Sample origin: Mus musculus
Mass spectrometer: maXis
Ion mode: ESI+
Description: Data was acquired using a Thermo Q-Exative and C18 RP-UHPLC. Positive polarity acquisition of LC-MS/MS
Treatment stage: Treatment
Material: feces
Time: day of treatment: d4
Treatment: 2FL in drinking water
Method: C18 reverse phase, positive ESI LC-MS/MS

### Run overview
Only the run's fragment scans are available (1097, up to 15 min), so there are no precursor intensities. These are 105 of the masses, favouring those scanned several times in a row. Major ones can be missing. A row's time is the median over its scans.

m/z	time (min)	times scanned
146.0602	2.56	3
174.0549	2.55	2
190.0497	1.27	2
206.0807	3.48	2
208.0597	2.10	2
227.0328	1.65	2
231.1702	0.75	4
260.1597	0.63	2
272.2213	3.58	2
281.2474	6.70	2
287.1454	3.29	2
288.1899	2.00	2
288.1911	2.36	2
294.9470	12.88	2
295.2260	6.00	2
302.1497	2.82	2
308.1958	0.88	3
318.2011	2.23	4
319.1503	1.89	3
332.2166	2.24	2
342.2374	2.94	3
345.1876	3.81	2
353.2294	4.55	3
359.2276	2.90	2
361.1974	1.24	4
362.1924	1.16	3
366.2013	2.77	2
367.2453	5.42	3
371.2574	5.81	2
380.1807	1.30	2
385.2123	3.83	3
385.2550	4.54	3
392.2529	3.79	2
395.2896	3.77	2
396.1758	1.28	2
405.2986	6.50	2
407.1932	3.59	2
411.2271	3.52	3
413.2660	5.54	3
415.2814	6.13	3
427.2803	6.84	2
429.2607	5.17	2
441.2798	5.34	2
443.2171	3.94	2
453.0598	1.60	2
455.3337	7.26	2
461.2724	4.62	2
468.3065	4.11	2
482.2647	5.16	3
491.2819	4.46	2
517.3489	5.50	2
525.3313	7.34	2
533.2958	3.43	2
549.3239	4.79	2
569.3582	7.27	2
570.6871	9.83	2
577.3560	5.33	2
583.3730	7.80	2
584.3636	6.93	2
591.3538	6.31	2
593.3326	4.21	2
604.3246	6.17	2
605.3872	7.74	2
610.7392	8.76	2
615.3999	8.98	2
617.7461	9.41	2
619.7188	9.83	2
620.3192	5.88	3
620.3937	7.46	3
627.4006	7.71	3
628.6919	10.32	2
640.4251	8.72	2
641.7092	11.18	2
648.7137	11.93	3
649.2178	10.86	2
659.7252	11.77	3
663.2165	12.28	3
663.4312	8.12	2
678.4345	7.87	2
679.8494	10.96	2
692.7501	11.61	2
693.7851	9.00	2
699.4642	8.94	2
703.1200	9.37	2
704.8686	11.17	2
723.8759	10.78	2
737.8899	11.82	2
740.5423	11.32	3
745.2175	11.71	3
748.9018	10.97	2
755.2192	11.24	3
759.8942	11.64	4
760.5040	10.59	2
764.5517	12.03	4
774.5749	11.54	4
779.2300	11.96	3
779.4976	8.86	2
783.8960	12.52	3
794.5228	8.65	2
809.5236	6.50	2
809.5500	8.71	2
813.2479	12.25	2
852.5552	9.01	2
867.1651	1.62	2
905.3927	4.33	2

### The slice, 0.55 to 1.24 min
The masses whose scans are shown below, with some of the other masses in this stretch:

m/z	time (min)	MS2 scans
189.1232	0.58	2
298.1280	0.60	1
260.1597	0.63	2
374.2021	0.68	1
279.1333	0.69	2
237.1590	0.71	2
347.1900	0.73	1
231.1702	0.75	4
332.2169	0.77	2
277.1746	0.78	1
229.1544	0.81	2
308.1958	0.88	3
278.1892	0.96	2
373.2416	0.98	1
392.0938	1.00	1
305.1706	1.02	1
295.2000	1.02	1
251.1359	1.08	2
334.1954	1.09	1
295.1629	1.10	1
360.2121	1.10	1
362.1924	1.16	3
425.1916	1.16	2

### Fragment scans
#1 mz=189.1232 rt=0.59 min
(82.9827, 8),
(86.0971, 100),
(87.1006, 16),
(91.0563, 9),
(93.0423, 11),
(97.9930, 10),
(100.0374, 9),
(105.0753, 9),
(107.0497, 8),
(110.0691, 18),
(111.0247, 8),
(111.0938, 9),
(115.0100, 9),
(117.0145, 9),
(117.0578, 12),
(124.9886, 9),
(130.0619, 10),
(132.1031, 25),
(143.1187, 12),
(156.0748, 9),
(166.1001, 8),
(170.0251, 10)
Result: Losses from the precursor: CH2O2 to 143.1187. Fragment formulas: 132.1031 C6H14NO2+, 86.0971 C5H12N+. Ion C8H17N2O3+, likely [M+H]+ of C8H16N2O3; structure open. Class: Carboxylic acids and derivatives.
Structure candidates for C8H16N2O3 [M+H]+, most likely first: Gly-Leu, CC(C)CC(NC(=O)CN)C(=O)O: 7%; Gly-Ile, CCC(C)C(NC(=O)CN)C(=O)O: 5%; H-Gly-NLE-OH, CCCCC(NC(=O)CN)C(=O)O: 4%; none of these: 84%

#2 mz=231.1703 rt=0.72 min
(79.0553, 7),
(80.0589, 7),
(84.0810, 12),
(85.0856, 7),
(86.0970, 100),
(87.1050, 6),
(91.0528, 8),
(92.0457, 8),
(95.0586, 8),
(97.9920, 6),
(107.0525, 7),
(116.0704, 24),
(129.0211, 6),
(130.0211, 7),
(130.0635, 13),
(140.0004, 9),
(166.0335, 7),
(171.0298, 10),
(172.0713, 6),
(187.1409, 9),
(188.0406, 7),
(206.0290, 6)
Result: Best ion formula, uncertain: C11H23N2O3+. Class: Carboxylic acids and derivatives.

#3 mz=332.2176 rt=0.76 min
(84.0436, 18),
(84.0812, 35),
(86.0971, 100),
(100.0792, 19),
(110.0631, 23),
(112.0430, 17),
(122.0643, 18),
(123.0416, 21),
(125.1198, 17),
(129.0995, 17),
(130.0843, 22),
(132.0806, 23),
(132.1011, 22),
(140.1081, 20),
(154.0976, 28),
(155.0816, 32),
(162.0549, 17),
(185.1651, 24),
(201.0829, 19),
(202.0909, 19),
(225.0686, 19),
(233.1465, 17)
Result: Assigned product ions: 155.0816 C7H11N2O2+, 154.0976 C7H12N3O+, 86.0971 C5H12N+, 84.0812 C5H10N+. Best ion formula, uncertain: C15H30N3O5+.

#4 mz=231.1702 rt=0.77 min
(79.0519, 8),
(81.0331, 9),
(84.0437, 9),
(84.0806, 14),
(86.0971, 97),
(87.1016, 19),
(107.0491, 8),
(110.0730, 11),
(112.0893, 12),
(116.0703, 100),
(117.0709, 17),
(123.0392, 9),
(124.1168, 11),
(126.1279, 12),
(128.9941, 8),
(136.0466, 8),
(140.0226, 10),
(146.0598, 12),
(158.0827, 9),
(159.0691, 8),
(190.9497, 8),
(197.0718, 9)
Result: Assigned product ions: 116.0703 C5H10NO2+, 86.0971 C5H12N+. Ion C11H23N2O3+, likely [M+H]+ of C11H22N2O3; structure open. Class: Carboxylic acids and derivatives.

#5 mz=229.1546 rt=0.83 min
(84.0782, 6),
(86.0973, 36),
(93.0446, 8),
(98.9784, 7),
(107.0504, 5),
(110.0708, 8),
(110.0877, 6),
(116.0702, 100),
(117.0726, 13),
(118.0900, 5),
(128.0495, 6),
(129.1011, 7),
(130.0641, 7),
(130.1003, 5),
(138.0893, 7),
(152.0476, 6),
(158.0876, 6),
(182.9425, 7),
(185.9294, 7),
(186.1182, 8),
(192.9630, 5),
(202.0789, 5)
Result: Peaks explained: 116.0702 C5H10NO2+, 86.0973 C5H12N+. Ion C11H21N2O3+, likely [M+H]+ of C11H20N2O3; structure open. Class: Carboxylic acids and derivatives.
Structure candidates for C11H20N2O3 [M+H]+, most likely first: H-Ile-Pro-OH, CCC(C)C(N)C(=O)N1CCCC1C(=O)O: 7%; Leucylproline, CC(C)CC(N)C(=O)N1CCCC1C(=O)O: 3%; none of these: 90%

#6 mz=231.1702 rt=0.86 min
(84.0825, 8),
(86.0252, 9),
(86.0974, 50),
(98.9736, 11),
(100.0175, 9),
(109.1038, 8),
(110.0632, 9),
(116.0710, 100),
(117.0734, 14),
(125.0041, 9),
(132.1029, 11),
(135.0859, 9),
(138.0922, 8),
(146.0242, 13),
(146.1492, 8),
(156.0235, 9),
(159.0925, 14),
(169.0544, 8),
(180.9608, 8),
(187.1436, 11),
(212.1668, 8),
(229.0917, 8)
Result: Assigned product ions: 187.1436 C9H19N2O2+, 138.0922 C8H12NO+, 132.1029 C6H14NO2+, 116.0710 C5H10NO2+, 86.0974 C5H12N+. Ion C11H23N2O3+, likely [M+H]+ of C11H22N2O3; structure open.

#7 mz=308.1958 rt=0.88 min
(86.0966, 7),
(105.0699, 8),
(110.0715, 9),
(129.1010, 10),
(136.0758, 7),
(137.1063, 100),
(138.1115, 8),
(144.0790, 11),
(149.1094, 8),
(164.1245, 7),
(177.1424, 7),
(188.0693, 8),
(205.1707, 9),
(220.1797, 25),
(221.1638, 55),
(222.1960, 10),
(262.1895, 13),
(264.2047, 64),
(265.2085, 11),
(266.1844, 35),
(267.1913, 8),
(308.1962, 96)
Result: Losses from the precursor: C2H2O to 266.1844, CO2 to 264.2047, CH2O2 to 262.1895. Ion C16H26N3O3+, likely [M+H]+ of C16H25N3O3; structure open. This scan alone may not settle the call.

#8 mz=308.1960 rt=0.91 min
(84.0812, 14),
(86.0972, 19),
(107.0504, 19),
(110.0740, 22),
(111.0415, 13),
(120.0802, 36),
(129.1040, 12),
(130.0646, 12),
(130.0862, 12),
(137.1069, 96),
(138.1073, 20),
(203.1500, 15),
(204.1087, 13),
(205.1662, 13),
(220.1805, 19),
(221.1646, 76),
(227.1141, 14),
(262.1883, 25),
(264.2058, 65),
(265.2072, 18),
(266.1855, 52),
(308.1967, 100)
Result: Losses from the precursor: C2H2O to 266.1855, CO2 to 264.2058. Fragment formulas: 264.2058 C15H26N3O+, 221.1646 C13H21N2O+, 137.1069 C8H13N2+. Best ion formula, uncertain: C16H26N3O3+.

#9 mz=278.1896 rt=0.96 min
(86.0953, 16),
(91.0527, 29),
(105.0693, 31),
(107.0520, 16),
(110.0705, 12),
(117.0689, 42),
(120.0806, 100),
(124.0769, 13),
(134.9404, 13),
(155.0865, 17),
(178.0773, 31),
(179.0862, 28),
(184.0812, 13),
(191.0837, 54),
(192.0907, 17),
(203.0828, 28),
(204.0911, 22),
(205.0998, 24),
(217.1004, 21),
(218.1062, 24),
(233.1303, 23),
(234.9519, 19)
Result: Losses from the precursor: C2H7N to 233.1303. Ion formula C20H24N+; adduct and structure open. This scan alone may not settle the call.

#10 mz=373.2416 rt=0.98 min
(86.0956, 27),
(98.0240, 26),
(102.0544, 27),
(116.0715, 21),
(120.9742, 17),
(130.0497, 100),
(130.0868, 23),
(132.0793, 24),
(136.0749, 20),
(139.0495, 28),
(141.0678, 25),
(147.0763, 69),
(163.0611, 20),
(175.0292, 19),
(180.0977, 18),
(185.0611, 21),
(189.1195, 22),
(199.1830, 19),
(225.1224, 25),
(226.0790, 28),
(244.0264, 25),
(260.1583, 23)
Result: By mass alone: 130.0868 C6H12NO2+, 130.0497 C5H8NO3+, 102.0544 C4H8NO2+, 98.0240 C4H4NO2+, 86.0956 C5H12N+. Possible markers: 86.0956 (leucine or isoleucine immonium).

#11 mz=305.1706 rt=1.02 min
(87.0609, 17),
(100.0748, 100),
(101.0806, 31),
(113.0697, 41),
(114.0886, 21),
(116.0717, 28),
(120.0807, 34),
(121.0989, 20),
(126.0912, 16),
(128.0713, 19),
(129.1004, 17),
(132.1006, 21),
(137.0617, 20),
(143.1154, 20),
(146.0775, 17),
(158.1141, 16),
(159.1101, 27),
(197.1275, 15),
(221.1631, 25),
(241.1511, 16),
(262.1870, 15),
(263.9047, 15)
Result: Ion formula C13H25N2O6+; adduct and structure open. This scan alone may not settle the call.

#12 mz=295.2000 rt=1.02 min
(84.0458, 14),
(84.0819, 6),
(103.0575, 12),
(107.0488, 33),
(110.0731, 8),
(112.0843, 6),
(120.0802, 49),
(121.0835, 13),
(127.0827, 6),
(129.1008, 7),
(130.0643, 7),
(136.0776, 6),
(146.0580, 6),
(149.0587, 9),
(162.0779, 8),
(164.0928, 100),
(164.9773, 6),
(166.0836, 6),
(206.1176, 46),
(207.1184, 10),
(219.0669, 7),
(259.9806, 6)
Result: Best ion formula, uncertain: C16H27N2O3+. This scan alone may not settle the call.

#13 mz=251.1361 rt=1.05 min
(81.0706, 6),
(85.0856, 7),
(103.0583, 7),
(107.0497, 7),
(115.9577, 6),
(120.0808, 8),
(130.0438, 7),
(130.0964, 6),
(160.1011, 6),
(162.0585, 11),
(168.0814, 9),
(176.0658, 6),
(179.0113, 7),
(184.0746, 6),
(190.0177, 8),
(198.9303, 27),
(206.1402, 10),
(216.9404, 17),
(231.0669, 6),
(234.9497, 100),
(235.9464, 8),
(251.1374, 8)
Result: Ion formula C11H20N2NaO3+; adduct and structure open. Another ion of the same compound would help confirm this. Much of the strong signal is not assigned to this ion.

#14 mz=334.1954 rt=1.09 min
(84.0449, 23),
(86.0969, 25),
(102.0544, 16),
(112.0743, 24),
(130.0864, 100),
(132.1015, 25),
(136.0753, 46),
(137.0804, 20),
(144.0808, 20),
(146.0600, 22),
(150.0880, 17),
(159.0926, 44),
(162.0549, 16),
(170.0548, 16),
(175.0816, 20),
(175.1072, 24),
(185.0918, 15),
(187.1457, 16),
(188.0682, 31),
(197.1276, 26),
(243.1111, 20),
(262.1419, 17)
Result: By mass alone: 144.0808 C10H10N+, 102.0544 C4H8NO2+, 86.0969 C5H12N+, 84.0449 C4H6NO+. Possible markers: 86.0969 (leucine or isoleucine immonium), 84.0449 (glutamate or glutamine fragment). Candidate ion formulas, none certain: C14H28N3O6+ 0.08.

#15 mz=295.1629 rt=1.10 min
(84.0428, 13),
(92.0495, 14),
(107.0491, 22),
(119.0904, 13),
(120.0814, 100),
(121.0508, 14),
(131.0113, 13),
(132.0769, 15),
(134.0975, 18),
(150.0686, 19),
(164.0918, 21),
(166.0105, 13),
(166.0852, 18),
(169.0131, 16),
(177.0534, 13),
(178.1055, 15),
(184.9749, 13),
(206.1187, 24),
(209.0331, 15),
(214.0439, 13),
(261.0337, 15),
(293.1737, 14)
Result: Best ion formula, uncertain: C15H23N2O4+. This scan alone may not settle the call.

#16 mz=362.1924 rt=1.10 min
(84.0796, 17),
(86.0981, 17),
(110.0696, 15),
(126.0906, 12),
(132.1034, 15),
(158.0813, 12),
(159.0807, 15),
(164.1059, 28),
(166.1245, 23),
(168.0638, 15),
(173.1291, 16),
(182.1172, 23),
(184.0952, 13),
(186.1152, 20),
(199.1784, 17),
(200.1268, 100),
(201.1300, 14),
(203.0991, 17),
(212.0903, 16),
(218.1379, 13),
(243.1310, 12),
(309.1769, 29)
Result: Best ion formula, uncertain: C15H28N3O7+. The call may need more than this one scan.

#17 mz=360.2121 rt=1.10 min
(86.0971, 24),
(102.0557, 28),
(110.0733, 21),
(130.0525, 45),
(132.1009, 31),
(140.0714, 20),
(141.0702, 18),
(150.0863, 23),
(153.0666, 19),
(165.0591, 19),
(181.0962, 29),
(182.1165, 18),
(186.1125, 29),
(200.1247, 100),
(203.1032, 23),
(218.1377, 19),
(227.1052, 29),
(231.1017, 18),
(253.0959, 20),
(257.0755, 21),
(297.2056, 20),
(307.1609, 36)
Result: Best ion formula, uncertain: C16H30N3O6+. The call may need more than this one scan.
Structure candidates for C16H29N3O6 [M+H]+, most likely first: Val-Glu-Leu, CC(C)CC(NC(=O)C(CCC(=O)O)NC(=O)C(N)C(C)C)C(=O)O: 8%; Val-Glu-Ile, CCC(C)C(NC(=O)C(CCC(=O)O)NC(=O)C(N)C(C)C)C(=O)O: 3%; Glu-Val-Leu, CC(C)CC(NC(=O)C(NC(=O)C(N)CCC(=O)O)C(C)C)C(=O)O: 3%; none of these: 86%

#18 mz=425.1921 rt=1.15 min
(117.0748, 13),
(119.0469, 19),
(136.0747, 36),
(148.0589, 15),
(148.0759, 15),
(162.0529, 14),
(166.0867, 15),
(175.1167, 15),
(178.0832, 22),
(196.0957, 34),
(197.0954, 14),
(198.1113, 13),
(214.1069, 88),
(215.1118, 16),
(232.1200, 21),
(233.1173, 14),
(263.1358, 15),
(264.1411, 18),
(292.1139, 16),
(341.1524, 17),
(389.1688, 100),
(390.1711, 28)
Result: Losses from the precursor: 2 H2O to 389.1688. Ion C20H29N2O8+, likely [M+H]+ of C20H28N2O8; structure open. Class: Carboxylic acids and derivatives. This scan alone may not settle the call.
Structure candidates for C20H28N2O8 [M+H]+, most likely first: O=C(O)C(Cc1ccccc1)NC(=O)C1CCCN1CC(=O)C(O)C(O)C(O)CO (in silico): 16%; O=C(O)C(Cc1ccccc1)NC(=O)C1CCCN1CC1(O)OC(CO)C(O)C1O (in silico): 6%; none of these: 78%

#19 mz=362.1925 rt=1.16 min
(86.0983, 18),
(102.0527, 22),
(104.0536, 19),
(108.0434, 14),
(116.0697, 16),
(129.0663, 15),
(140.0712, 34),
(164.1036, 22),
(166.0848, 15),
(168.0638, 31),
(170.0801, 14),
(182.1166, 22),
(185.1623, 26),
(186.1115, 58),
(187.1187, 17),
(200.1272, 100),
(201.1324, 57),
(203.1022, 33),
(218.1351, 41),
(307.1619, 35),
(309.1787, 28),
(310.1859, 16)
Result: By mass alone: 140.0712 C7H10NO2+, 116.0697 C5H10NO2+.

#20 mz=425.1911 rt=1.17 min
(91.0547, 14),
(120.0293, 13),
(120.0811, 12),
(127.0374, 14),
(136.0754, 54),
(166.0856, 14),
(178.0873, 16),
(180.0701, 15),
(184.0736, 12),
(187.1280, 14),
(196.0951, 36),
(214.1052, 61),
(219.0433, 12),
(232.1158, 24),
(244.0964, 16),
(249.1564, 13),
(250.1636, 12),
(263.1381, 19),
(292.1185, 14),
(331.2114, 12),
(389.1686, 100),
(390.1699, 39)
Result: Losses from the precursor: 2 H2O to 389.1686, C6H10O5 to 263.1381. Ion C20H29N2O8+, likely [M+H]+ of C20H28N2O8; structure open. Class: Carboxylic acids and derivatives. This scan alone may not settle the call.
Structure candidates for C20H28N2O8 [M+H]+, most likely first: O=C(O)C(Cc1ccccc1)NC(=O)C1CCCN1CC(=O)C(O)C(O)C(O)CO (in silico): 16%; O=C(O)C(Cc1ccccc1)NC(=O)C1CCCN1CC1(O)OC(CO)C(O)C1O (in silico): 6%; none of these: 78%

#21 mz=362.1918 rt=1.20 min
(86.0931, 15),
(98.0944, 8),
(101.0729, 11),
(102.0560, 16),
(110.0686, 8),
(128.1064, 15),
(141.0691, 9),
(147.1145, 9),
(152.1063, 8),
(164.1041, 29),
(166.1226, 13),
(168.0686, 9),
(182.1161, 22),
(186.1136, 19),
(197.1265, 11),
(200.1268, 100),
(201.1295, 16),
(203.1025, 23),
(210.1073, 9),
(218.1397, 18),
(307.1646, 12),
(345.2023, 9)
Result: By mass alone: 102.0560 C4H8NO2+. Candidate ion formulas, none certain: C15H28N3O7+ 0.12.

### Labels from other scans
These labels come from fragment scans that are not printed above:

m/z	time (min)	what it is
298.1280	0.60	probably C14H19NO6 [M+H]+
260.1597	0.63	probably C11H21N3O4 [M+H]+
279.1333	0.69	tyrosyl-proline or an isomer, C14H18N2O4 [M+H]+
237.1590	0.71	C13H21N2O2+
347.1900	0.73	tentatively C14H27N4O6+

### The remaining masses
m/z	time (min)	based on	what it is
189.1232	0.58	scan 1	probably C8H16N2O3 [M+H]+
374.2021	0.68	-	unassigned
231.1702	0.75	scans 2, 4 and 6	probably C11H22N2O3 [M+H]+
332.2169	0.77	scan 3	tentatively C15H30N3O5+
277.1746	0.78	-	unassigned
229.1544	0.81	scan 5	probably C11H20N2O3 [M+H]+
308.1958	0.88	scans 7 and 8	probably C16H25N3O3 [M+H]+
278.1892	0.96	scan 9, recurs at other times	probably C20H24N+ (perhaps background, or a peak's tail)
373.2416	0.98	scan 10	unassigned
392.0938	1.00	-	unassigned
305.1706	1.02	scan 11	probably C13H25N2O6+
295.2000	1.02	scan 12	tentatively C16H27N2O3+
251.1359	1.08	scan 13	probably C11H20N2NaO3+ (the spectrum may be mixed)
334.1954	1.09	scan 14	unassigned
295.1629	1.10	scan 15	tentatively C15H23N2O4+
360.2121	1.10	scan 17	tentatively C16H30N3O6+
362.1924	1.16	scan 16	tentatively C15H28N3O7+
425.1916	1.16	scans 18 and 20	probably C20H28N2O8 [M+H]+